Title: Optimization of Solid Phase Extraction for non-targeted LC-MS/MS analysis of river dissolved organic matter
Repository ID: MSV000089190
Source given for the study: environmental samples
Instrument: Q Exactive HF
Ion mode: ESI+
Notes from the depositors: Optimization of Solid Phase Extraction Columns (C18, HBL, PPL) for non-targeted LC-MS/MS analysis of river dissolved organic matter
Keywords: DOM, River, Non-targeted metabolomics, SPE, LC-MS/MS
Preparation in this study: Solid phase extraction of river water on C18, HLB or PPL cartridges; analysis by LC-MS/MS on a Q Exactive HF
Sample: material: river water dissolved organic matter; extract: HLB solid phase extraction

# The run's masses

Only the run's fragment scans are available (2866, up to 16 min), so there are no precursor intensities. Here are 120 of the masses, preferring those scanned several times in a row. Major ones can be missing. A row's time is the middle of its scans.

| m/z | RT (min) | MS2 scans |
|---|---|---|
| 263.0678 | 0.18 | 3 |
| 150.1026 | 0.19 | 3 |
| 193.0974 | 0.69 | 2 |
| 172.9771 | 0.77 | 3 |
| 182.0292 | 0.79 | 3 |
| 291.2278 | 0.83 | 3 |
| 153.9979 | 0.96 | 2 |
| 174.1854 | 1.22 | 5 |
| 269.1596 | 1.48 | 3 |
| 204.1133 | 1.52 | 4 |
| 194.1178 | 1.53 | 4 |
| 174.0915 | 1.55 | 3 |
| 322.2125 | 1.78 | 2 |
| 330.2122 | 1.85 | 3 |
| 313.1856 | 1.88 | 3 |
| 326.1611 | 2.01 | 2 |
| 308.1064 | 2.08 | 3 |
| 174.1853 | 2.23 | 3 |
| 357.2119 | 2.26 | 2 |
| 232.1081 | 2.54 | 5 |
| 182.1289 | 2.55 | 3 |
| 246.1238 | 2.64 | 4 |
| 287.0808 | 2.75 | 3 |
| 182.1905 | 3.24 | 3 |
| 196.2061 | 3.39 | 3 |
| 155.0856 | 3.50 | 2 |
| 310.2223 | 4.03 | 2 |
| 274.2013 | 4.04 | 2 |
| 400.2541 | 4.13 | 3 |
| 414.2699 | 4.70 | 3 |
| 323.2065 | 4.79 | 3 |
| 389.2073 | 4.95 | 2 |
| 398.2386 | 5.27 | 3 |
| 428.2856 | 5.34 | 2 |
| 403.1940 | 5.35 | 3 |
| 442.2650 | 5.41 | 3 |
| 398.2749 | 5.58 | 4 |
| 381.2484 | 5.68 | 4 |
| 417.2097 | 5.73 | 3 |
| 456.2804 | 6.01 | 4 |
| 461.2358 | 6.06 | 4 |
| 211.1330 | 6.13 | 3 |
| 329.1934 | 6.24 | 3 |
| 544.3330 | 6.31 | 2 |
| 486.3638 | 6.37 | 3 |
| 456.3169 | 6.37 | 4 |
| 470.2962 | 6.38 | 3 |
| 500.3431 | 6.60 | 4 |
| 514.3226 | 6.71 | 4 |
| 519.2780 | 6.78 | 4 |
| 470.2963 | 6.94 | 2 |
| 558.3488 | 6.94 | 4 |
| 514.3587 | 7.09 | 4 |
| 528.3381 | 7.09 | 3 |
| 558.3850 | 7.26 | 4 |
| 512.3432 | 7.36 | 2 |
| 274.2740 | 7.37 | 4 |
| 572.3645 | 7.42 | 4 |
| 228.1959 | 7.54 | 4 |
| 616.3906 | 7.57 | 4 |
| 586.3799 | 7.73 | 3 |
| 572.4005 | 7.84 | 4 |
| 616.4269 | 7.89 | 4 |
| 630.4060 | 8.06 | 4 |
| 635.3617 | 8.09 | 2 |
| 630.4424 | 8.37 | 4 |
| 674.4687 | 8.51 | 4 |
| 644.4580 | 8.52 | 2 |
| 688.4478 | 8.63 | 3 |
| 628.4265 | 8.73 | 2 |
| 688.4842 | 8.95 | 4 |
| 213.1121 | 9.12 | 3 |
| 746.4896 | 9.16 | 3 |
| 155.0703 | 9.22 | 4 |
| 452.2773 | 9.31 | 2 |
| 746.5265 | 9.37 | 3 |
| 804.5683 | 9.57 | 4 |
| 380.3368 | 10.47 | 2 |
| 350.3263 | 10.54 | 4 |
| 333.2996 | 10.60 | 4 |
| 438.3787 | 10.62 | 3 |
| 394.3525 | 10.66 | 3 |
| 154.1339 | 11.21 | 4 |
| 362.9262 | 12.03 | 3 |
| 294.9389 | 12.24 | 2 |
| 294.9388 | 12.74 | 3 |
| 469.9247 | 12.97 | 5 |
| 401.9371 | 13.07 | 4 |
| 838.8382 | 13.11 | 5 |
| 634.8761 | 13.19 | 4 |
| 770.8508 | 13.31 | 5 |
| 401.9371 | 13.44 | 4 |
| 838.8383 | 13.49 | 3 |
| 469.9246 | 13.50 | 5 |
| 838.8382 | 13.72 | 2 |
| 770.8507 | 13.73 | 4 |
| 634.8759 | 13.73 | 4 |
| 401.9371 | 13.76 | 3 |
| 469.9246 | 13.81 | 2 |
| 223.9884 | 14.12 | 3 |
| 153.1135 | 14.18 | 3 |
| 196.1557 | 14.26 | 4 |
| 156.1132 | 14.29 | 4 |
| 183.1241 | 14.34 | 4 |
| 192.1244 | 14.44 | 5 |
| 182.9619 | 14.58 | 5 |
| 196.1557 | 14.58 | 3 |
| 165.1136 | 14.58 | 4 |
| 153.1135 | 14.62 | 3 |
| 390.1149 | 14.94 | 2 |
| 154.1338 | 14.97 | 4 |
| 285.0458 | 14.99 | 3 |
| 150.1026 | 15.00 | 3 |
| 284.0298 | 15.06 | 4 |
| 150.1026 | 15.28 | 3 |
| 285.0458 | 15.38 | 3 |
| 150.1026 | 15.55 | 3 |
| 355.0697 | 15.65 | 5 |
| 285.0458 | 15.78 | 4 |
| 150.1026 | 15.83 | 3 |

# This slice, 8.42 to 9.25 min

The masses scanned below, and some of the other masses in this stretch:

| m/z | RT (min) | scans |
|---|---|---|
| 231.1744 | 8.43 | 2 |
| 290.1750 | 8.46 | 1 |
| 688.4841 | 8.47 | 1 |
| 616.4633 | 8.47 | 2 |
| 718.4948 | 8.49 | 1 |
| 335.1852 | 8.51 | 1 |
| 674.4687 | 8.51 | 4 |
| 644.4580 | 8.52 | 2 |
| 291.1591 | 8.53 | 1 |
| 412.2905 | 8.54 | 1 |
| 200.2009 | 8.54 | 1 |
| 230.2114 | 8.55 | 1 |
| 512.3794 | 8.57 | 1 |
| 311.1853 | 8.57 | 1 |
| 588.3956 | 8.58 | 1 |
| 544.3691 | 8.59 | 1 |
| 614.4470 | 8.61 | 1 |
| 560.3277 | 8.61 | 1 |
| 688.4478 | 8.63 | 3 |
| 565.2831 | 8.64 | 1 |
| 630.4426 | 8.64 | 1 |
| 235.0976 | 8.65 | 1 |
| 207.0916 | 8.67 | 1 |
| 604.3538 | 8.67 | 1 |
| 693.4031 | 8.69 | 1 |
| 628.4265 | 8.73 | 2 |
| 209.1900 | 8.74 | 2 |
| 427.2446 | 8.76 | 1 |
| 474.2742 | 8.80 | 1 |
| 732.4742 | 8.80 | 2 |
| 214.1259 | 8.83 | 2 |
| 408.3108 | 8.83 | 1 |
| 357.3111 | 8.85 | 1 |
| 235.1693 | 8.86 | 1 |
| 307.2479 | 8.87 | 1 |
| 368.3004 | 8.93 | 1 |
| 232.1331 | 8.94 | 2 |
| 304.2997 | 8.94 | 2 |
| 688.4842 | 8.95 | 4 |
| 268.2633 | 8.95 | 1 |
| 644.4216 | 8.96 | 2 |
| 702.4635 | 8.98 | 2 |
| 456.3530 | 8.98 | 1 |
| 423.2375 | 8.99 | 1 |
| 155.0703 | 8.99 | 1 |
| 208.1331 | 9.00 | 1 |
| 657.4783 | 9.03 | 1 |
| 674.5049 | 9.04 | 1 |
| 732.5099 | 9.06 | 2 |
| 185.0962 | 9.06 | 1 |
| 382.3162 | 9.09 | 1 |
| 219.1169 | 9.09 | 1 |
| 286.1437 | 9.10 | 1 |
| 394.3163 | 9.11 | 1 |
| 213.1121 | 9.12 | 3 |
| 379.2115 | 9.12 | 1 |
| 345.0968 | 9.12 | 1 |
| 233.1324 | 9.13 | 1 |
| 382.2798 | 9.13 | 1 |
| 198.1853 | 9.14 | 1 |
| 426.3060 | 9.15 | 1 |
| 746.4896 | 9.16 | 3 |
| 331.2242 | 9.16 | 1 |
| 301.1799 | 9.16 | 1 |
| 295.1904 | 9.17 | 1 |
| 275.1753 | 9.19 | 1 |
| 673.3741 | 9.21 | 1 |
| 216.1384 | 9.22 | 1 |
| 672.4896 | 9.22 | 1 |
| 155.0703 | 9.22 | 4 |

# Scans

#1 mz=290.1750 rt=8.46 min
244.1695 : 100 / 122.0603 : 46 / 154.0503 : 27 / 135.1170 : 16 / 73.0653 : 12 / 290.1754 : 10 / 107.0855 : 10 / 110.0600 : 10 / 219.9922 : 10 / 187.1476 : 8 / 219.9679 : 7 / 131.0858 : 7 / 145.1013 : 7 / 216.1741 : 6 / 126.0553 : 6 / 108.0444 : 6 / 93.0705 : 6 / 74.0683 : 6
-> The ion is C17H24NO3+. (p = 1.00).
Assigned peaks:
  290.1754: C17H24NO3+ precursor
  244.1695: C16H22NO+ loss of CH2O2
  216.1741: C15H22N+ loss of C2H2O3
  187.1476: C14H19+
  154.0503: C7H8NO3+
  145.1013: C11H13+
  135.1170: C10H15+
  131.0858: C10H11+
  126.0553: C6H8NO2+
  122.0603: C7H8NO+
  110.0600: C6H8NO+
  108.0444: C6H6NO+
  107.0855: C8H11+
  93.0705: C7H9+
  73.0653: C4H9O+

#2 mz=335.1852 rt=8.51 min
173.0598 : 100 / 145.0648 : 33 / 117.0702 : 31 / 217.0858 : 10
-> The ion is C19H27O5+. (p = 1.00).
Assigned peaks:
  217.0858: C13H13O3+
  173.0598: C11H9O2+
  145.0648: C10H9O+
  117.0702: C9H9+

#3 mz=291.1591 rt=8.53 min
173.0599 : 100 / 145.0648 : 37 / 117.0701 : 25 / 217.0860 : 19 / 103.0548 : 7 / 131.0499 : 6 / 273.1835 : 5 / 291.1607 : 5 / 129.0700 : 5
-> Ion C17H23O4+, likely [M+H]+ of C17H22O4; structure open. (p = 0.88).
Assigned peaks:
  291.1607: C17H23O4+ precursor
  217.0860: C13H13O3+ loss of C4H10O
  173.0599: C11H9O2+
  145.0648: C10H9O+
  131.0499: C9H7O+
  129.0700: C10H9+
  117.0701: C9H9+
  103.0548: C8H7+

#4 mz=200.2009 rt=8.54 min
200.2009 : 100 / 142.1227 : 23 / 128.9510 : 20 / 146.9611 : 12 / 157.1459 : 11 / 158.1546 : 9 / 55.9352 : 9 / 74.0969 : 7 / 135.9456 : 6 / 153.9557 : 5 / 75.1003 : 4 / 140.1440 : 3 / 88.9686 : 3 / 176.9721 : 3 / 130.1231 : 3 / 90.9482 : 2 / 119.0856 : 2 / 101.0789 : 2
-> The ion is C12H26NO+. This scan alone may not settle the call.

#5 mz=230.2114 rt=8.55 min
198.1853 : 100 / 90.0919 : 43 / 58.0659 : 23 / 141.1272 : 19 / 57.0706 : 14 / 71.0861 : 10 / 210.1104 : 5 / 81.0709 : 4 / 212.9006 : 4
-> Ion C13H28NO2+, likely [M+H]+ of C13H27NO2; structure open. (p = 0.99).
Assigned peaks:
  198.1853: C12H24NO+ loss of CH4O
  141.1272: C9H17O+ loss of C4H11NO
  90.0919: C4H12NO+
  81.0709: C6H9+
  71.0861: C5H11+
  58.0659: C3H8N+
  57.0706: C4H9+
Chance of each structure for C13H27NO2 [M+H]+:
  12% N-(3-methoxypropyl)nonanamide, CCCCCCCCC(=O)NCCCOC
  88% none of these

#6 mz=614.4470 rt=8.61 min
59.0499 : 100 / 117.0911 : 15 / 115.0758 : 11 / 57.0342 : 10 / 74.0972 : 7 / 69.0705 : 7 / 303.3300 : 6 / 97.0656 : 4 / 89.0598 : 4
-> Ion C30H64NO11+, likely [M+NH4]+ of C30H60O11; structure open. (p = 0.94).
Assigned peaks:
  117.0911: C6H13O2+
  115.0758: C6H11O2+
  97.0656: C6H9O+
  89.0598: C4H9O2+
  69.0705: C5H9+
  59.0499: C3H7O+
  57.0342: C3H5O+
Chance of each structure for C30H60O11 [M+NH4]+:
  16% CC(O)COC(C)COC(C)COC(C)COC(C)COC(C)COC(C)COC(C)COC(C)COCC1CO1 (in silico)
  6% CC(CO)OCC(C)OCC(C)OCC(C)OCC(C)OCC(C)OCC(C)OCC(C)OCC(C)OCC1CO1 (in silico)
  78% none of these

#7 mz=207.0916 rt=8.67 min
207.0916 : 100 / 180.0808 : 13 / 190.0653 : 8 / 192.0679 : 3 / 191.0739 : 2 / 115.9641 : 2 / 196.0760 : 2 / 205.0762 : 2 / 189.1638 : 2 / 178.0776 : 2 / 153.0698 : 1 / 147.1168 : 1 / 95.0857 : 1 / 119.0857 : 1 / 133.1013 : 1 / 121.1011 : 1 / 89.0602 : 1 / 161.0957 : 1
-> Ion C14H11N2+, likely [M+H]+ of C14H10N2; structure open. (p = 0.82).
Assigned peaks:
  207.0916: C14H11N2+ precursor
  192.0679: C13H8N2+•
  191.0739: C14H9N+•
  190.0653: C14H8N+ loss of NH3
  180.0808: C13H10N+ loss of HCN
  153.0698: C12H9+ loss of C2H2N2
Chance of each structure for C14H10N2 [M+H]+:
  10% Phenanthrene-9,10-diimine, N=C1C(=N)c2ccccc2-c2ccccc21
  9% C1=CNC2=C(N1)c1cccc3cccc2c13
  81% none of these

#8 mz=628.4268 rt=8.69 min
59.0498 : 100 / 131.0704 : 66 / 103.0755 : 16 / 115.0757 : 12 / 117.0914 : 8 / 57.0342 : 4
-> Ion C30H62NO12+, likely [M+NH4]+ of C30H58O12; structure open. (p = 0.97).
Assigned peaks:
  131.0704: C6H11O3+
  117.0914: C6H13O2+
  115.0757: C6H11O2+
  103.0755: C5H11O2+
  59.0498: C3H7O+
  57.0342: C3H5O+

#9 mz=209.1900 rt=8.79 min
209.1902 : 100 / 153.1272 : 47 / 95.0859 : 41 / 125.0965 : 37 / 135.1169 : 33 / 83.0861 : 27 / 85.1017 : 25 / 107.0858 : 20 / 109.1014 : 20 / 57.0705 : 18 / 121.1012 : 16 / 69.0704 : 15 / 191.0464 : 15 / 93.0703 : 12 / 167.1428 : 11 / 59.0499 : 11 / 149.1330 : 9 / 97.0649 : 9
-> The ion is C14H25O+. (p = 1.00).
Assigned peaks:
  209.1902: C14H25O+ precursor
  167.1428: C11H19O+ loss of C3H6
  153.1272: C10H17O+ loss of C4H8
  149.1330: C11H17+ loss of C3H8O
  135.1169: C10H15+ loss of C4H10O
  125.0965: C8H13O+ loss of C6H12
  121.1012: C9H13+ loss of C5H12O
  109.1014: C8H13+
  107.0858: C8H11+
  97.0649: C6H9O+
  95.0859: C7H11+
  93.0703: C7H9+
  85.1017: C6H13+
  83.0861: C6H11+
  69.0704: C5H9+
  59.0499: C3H7O+
  57.0705: C4H9+

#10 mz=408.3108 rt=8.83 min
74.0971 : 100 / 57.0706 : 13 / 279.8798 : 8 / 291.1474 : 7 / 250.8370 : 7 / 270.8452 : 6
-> The ion is C24H42NO4+. (p = 0.99).
Assigned peaks:
  74.0971: C4H12N+
  57.0706: C4H9+

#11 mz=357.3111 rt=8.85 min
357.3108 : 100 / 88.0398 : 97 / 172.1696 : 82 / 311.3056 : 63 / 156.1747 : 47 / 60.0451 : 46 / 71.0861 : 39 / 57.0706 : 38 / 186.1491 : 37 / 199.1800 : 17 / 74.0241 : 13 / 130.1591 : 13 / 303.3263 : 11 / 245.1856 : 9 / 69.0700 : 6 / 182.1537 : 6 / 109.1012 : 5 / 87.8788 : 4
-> Ion C20H41N2O3+, likely [M+H]+ of C20H40N2O3; structure open. (p = 0.99).
Assigned peaks:
  357.3108: C20H41N2O3+ precursor
  311.3056: C19H39N2O+ loss of CH2O2
  245.1856: C12H25N2O3+
  199.1800: C11H23N2O+
  186.1491: C10H20NO2+
  182.1537: C11H20NO+
  172.1696: C10H22NO+
  156.1747: C10H22N+
  130.1591: C8H20N+
  109.1012: C8H13+
  88.0398: C3H6NO2+
  74.0241: C2H4NO2+
  71.0861: C5H11+
  69.0700: C5H9+
  60.0451: C2H6NO+
  57.0706: C4H9+

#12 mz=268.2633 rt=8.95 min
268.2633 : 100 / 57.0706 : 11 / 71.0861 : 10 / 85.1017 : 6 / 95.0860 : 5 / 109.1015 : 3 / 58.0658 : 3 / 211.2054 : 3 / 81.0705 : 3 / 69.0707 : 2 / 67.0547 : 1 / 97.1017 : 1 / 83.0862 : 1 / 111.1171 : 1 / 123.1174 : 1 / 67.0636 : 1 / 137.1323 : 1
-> The ion is C17H34NO+. (p = 1.00).
Assigned peaks:
  268.2633: C17H34NO+ precursor
  211.2054: C14H27O+ loss of C3H7N
  137.1323: C10H17+
  123.1174: C9H15+
  111.1171: C8H15+
  109.1015: C8H13+
  97.1017: C7H13+
  95.0860: C7H11+
  85.1017: C6H13+
  83.0862: C6H11+
  81.0705: C6H9+
  71.0861: C5H11+
  69.0707: C5H9+
  67.0547: C5H7+
  58.0658: C3H8N+
  57.0706: C4H9+
Chance of each structure for C17H35NO2 [M+H-H2O]+:
  16% N-(2-hydroxypropyl)tetradecanamide, CCCCCCCCCCCCCC(=O)NCC(C)O
  84% none of these

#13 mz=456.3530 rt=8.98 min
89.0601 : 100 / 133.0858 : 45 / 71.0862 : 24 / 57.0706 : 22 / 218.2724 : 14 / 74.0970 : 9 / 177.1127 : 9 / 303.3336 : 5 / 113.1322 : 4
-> Ion C22H50NO8+, likely [M+NH4]+ of C22H46O8; structure open. (p = 0.98).
Assigned peaks:
  177.1127: C8H17O4+
  133.0858: C6H13O3+
  113.1322: C8H17+
  89.0601: C4H9O2+
  71.0862: C5H11+
  57.0706: C4H9+
Chance of each structure for C22H46O8 [M+NH4]+:
  47% CCCCCCCCOCCOCCOCCOCCOCCOCCOCCO
  9% CCCCC(CC)COCCOCCOCCOCCOCCOCCOCCO
  44% none of these

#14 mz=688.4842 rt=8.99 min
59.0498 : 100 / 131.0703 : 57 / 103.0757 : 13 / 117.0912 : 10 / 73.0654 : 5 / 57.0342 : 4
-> Ion C33H70NO13+, likely [M+NH4]+ of C33H66O13; structure open. (p = 0.95).
Assigned peaks:
  131.0703: C6H11O3+
  117.0912: C6H13O2+
  103.0757: C5H11O2+
  73.0654: C4H9O+
  59.0498: C3H7O+
  57.0342: C3H5O+
Chance of each structure for C33H66O13 [M+NH4]+:
  10% CC(O)COC(C)COC(C)COC(C)COC(C)COC(C)COC(C)COC(C)COC(C)COC(C)COC(C)C(=O)O (in silico)
  8% CC(O)COC(C)COC(C)COC(C)COC(C)COC(C)COC(C)COC(C)COC(C)COC(C)COCCC(=O)O
  82% none of these

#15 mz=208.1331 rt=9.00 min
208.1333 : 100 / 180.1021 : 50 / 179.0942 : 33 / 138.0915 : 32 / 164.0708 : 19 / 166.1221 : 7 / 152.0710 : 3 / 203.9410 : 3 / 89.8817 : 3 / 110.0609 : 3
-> The ion is C12H18NO2+. (p = 1.00).
Assigned peaks:
  208.1333: C12H18NO2+ precursor
  180.1021: C10H14NO2+ loss of C2H4
  179.0942: C10H13NO2+•
  166.1221: C10H16NO+ loss of C2H2O
  164.0708: C9H10NO2+ loss of C3H8
  152.0710: C8H10NO2+ loss of C4H8
  138.0915: C8H12NO+ loss of C4H6O
  110.0609: C6H8NO+ loss of C6H10O

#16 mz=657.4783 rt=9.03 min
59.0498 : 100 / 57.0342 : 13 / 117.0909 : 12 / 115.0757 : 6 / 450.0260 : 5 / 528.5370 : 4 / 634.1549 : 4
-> PPG (11), CC(O)COC(C)COC(C)COC(C)COC(C)COC(C)COC(C)COC(C)COC(C)COC(C)COC(C)CO; C33H68O12, [M+H]+. No standard was run. (p = 0.91).
Assigned peaks:
  117.0909: C6H13O2+
  115.0757: C6H11O2+
  59.0498: C3H7O+
  57.0342: C3H5O+
Chance of each structure for C33H68O12 [M+H]+:
  91% PPG (11), CC(O)COC(C)COC(C)COC(C)COC(C)COC(C)COC(C)COC(C)COC(C)COC(C)COC(C)CO
  9% none of these

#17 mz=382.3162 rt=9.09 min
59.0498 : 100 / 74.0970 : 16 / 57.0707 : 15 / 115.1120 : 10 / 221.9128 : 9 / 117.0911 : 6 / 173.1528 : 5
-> Ion C19H44NO6+, likely [M+NH4]+ of C19H40O6; structure open. (p = 0.95). Likely class: Organooxygen compounds.
Assigned peaks:
  117.0911: C6H13O2+
  115.1120: C7H15O+
  59.0498: C3H7O+
  57.0707: C4H9+
Chance of each structure for C19H40O6 [M+NH4]+:
  21% 5,8,11,14-tetramethyl-4,7,10,13,16-pentaoxaicosan-2-ol, CCCCOCC(C)OCC(C)OCC(C)OCC(C)OCC(C)O
  10% CCCCOC(C)COC(C)COC(C)COC(C)COC(C)CO
  6% CC(C)COC(C)COC(C)COC(C)COC(C)COC(C)CO
  63% none of these

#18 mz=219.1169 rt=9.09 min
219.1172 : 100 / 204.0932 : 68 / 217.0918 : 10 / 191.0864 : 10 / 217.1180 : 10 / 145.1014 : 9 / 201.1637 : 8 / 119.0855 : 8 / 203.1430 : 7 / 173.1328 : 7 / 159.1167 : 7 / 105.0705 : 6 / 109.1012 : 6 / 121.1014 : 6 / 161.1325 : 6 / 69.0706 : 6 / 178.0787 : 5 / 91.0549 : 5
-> The ion is C17H15+. (p = 0.98).
Assigned peaks:
  219.1172: C17H15+ precursor
  204.0932: C16H12+•
  191.0864: C15H11+ loss of C2H4
  119.0855: C9H11+
  105.0705: C8H9+
  91.0549: C7H7+
  69.0706: C5H9+

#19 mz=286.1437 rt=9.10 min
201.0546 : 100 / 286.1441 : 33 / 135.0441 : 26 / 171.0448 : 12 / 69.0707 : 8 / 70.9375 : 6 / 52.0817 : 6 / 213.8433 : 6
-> The ion is C17H20NO3+. (p = 1.00).
Assigned peaks:
  286.1441: C17H20NO3+ precursor
  201.0546: C12H9O3+ loss of C5H11N
  171.0448: C11H7O2+
  135.0441: C8H7O2+
  69.0707: C5H9+

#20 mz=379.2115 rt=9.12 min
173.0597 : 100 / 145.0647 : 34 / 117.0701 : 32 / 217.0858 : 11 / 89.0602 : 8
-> Ion C21H31O6+, likely [M+H]+ of C21H30O6; structure open. (p = 0.90). Likely class: Benzene and substituted derivatives.
Assigned peaks:
  217.0858: C13H13O3+
  173.0597: C11H9O2+
  145.0647: C10H9O+
  117.0701: C9H9+

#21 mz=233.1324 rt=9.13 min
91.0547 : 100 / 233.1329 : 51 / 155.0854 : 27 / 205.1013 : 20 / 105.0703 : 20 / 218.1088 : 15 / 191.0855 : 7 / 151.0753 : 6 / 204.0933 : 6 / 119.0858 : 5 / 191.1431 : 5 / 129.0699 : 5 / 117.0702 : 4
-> The ion is C18H17+. (p = 1.00).
Assigned peaks:
  233.1329: C18H17+ precursor
  218.1088: C17H14+•
  205.1013: C16H13+ loss of C2H4
  191.0855: C15H11+ loss of C3H6
  155.0854: C12H11+ loss of C6H6
  129.0699: C10H9+
  119.0858: C9H11+
  117.0702: C9H9+
  105.0703: C8H9+
  91.0547: C7H7+

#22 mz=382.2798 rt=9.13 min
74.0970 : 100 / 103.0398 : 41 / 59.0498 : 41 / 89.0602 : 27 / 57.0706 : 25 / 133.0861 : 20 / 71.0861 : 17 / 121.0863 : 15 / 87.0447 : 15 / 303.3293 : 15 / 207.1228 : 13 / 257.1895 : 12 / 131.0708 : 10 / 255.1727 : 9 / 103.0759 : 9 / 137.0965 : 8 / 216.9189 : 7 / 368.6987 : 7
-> The ion is C18H40NO7+. (p = 0.99).
Assigned peaks:
  207.1228: C9H19O5+
  137.0965: C9H13O+
  133.0861: C6H13O3+
  131.0708: C6H11O3+
  121.0863: C5H13O3+
  103.0759: C5H11O2+
  103.0398: C4H7O3+
  89.0602: C4H9O2+
  87.0447: C4H7O2+
  71.0861: C5H11+
  59.0498: C3H7O+
  57.0706: C4H9+

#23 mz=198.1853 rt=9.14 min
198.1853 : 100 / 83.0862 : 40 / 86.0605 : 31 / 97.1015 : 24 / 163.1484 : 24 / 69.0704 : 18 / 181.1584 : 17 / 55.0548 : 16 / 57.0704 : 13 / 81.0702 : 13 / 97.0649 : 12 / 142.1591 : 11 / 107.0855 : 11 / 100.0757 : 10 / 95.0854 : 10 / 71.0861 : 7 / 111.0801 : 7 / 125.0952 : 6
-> The ion is C12H24NO+. (p = 1.00).
Assigned peaks:
  198.1853: C12H24NO+ precursor
  181.1584: C12H21O+ loss of NH3
  163.1484: C12H19+ loss of H2O + NH3
  142.1591: C9H20N+ loss of C3H4O
  111.0801: C7H11O+ loss of C5H13N
  107.0855: C8H11+
  100.0757: C5H10NO+ loss of C7H14
  97.1015: C7H13+
  97.0649: C6H9O+
  95.0854: C7H11+
  86.0605: C4H8NO+
  83.0862: C6H11+
  81.0702: C6H9+
  71.0861: C5H11+
  69.0704: C5H9+
  57.0704: C4H9+
  55.0548: C4H7+

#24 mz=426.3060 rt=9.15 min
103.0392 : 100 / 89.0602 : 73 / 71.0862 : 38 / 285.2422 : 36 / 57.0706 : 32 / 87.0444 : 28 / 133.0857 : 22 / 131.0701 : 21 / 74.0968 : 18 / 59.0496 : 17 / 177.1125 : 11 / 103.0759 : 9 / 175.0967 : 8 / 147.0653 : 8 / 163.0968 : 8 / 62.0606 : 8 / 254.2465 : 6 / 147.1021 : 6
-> Ion C20H44NO8+, likely [M+NH4]+ of C20H40O8; structure open. (p = 0.96).
Assigned peaks:
  285.2422: C17H33O3+
  177.1125: C8H17O4+
  175.0967: C8H15O4+
  163.0968: C7H15O4+
  147.1021: C7H15O3+
  147.0653: C6H11O4+
  133.0857: C6H13O3+
  131.0701: C6H11O3+
  103.0759: C5H11O2+
  103.0392: C4H7O3+
  89.0602: C4H9O2+
  87.0444: C4H7O2+
  71.0862: C5H11+
  59.0496: C3H7O+
  57.0706: C4H9+

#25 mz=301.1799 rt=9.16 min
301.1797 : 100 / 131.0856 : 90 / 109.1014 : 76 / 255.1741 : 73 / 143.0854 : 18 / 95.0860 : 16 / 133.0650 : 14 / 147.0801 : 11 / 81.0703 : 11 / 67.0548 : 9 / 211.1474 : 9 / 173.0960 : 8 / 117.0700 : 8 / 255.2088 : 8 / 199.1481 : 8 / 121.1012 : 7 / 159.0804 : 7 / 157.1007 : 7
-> Ion C19H25O3+, likely [M+H]+ of C19H24O3; structure open. (p = 0.97).
Assigned peaks:
  301.1797: C19H25O3+ precursor
  255.1741: C18H23O+ loss of CH2O2
  199.1481: C15H19+
  173.0960: C12H13O+
  159.0804: C11H11O+
  157.1007: C12H13+
  147.0801: C10H11O+
  143.0854: C11H11+
  133.0650: C9H9O+
  131.0856: C10H11+
  121.1012: C9H13+
  117.0700: C9H9+
  109.1014: C8H13+
  95.0860: C7H11+
  81.0703: C6H9+
  67.0548: C5H7+
Chance of each structure for C19H24O3 [M+H]+:
  49% Angustanoic acid G, CC(=O)c1ccc2c(c1)CCC1C(C)(C(=O)O)CCCC21C
  51% none of these

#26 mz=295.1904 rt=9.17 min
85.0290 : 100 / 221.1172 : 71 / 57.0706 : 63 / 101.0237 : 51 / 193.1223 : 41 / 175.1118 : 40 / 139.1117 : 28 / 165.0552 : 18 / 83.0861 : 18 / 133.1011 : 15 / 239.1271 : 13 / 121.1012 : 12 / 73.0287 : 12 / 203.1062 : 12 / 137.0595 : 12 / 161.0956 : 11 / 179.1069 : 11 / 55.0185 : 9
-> The ion is C17H27O4+. (p = 1.00).
Assigned peaks:
  239.1271: C13H19O4+ loss of C4H8
  221.1172: C13H17O3+ loss of C4H10O
  193.1223: C12H17O2+
  179.1069: C11H15O2+
  175.1118: C12H15O+
  165.0552: C9H9O3+
  161.0956: C11H13O+
  139.1117: C9H15O+
  137.0595: C8H9O2+
  133.1011: C10H13+
  121.1012: C9H13+
  101.0237: C4H5O3+
  85.0290: C4H5O2+
  83.0861: C6H11+
  73.0287: C3H5O2+
  57.0706: C4H9+
  55.0185: C3H3O+

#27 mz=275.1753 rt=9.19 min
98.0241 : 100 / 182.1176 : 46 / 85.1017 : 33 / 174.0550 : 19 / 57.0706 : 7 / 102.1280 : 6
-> Ion C16H23N2O2+, likely [M+H]+ of C16H22N2O2; structure open. (p = 0.96). Likely class: Benzene and substituted derivatives.
Assigned peaks:
  182.1176: C10H16NO2+ loss of C6H7N
  174.0550: C10H8NO2+
  102.1280: C6H16N+
  98.0241: C4H4NO2+
  85.1017: C6H13+
  57.0706: C4H9+

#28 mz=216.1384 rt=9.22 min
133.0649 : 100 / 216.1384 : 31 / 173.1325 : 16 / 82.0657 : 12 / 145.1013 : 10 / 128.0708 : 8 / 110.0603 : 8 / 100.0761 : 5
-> Ion C14H18NO+, likely [M+H]+ of C14H17NO; structure open. (p = 0.91).
Assigned peaks:
  216.1384: C14H18NO+ precursor
  173.1325: C13H17+ loss of HNCO
  145.1013: C11H13+ loss of C3H5NO
  133.0649: C9H9O+ loss of C5H9N
  110.0603: C6H8NO+
  100.0761: C5H10NO+
  82.0657: C5H8N+

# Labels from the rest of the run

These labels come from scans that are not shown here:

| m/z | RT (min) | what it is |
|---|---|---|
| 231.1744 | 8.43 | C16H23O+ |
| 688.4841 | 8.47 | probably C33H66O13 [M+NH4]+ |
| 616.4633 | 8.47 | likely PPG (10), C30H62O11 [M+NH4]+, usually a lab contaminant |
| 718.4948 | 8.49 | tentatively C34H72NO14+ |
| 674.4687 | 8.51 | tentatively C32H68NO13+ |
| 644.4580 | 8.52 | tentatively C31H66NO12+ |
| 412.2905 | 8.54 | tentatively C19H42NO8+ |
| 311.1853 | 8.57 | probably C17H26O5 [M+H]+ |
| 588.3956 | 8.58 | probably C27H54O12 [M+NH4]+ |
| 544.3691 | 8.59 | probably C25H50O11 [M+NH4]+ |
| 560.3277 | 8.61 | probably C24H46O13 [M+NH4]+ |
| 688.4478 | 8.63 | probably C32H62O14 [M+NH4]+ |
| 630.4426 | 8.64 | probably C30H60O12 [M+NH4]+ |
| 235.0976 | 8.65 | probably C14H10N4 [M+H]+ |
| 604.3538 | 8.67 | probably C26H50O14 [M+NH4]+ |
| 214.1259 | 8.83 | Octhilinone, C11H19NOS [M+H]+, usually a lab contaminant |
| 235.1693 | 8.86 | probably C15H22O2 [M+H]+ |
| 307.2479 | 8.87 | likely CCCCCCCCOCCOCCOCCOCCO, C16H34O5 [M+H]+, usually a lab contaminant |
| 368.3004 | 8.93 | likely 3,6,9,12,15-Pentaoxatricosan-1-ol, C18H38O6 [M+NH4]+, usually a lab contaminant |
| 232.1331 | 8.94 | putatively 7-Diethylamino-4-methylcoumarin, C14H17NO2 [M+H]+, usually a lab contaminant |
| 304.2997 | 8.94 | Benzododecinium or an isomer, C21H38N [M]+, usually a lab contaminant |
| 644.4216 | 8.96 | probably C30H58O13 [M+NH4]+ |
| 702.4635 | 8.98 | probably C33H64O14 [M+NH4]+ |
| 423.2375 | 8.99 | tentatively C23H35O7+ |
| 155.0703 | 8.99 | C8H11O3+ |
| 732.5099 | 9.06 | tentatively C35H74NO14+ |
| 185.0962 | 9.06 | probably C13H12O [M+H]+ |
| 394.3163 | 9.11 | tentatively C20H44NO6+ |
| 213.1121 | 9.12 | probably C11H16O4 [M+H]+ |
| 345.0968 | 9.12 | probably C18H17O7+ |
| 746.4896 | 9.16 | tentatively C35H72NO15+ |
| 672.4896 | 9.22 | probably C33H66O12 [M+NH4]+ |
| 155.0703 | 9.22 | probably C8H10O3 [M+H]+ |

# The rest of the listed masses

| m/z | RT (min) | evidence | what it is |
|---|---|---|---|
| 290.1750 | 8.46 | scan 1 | C17H24NO3+ |
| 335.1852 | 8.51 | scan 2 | C19H27O5+ |
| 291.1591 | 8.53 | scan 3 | probably C17H22O4 [M+H]+ |
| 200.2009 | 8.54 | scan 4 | probably C12H26NO+ |
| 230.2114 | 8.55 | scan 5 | probably C13H27NO2 [M+H]+ |
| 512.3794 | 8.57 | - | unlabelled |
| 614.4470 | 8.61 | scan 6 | probably C30H60O11 [M+NH4]+ |
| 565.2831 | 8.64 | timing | probably [M+Na]+ of the molecule that gives 560.3277 (C24H46O13) |
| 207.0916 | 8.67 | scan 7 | probably C14H10N2 [M+H]+ |
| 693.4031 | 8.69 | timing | probably [M+Na]+ of the molecule that gives 688.4478 (C32H62O14) |
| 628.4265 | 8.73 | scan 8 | probably C30H58O12 [M+NH4]+ |
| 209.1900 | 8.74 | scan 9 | C14H25O+ |
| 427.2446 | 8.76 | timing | probably [2M+H]+ of the molecule that gives 214.1259 (Octhilinone), usually a lab contaminant |
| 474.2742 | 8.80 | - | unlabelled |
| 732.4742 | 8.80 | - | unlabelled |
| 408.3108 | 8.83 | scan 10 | C24H42NO4+ |
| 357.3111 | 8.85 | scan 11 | probably C20H40N2O3 [M+H]+ |
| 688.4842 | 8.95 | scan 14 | probably C33H66O13 [M+NH4]+ |
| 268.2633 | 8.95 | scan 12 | C17H34NO+ |
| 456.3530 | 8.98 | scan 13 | probably C22H46O8 [M+NH4]+ |
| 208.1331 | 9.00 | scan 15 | C12H18NO2+ |
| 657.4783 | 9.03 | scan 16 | PPG (11), C33H68O12 [M+H]+, usually a lab contaminant |
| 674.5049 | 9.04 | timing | probably [M+NH4]+ of the molecule that gives 657.4783 (PPG (11)), usually a lab contaminant |
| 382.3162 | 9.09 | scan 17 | probably C19H40O6 [M+NH4]+ |
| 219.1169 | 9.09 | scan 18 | C17H15+ |
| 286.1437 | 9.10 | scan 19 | C17H20NO3+ |
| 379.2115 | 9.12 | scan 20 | probably C21H30O6 [M+H]+ |
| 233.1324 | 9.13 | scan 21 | C18H17+ |
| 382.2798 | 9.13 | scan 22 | C18H40NO7+ |
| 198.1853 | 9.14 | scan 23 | C12H24NO+ |
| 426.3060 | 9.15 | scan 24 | probably C20H40O8 [M+NH4]+ |
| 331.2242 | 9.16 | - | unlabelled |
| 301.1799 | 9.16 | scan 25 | probably C19H24O3 [M+H]+ |
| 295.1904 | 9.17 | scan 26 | C17H27O4+ |
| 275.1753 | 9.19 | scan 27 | probably C16H22N2O2 [M+H]+ |
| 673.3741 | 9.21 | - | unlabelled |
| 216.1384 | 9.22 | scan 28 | probably C14H17NO [M+H]+ |

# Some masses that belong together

- At 8.61 min, 2 masses probably come from one molecule, C24H46O13: 560.3277 [M+NH4]+ and 565.2831 [M+Na]+.
- At 8.63 min, 2 masses probably come from one molecule, C32H62O14: 688.4478 [M+NH4]+ and 693.4031 [M+Na]+.
- At 8.83 min, 2 masses probably come from one molecule, Octhilinone (C11H19NOS), usually a lab contaminant: 214.1259 [M+H]+ and 427.2446 [2M+H]+.
- At 9.03 min, 2 masses probably come from one molecule, PPG (11) (C33H68O12), usually a lab contaminant: 657.4783 [M+H]+ and 674.5049 [M+NH4]+.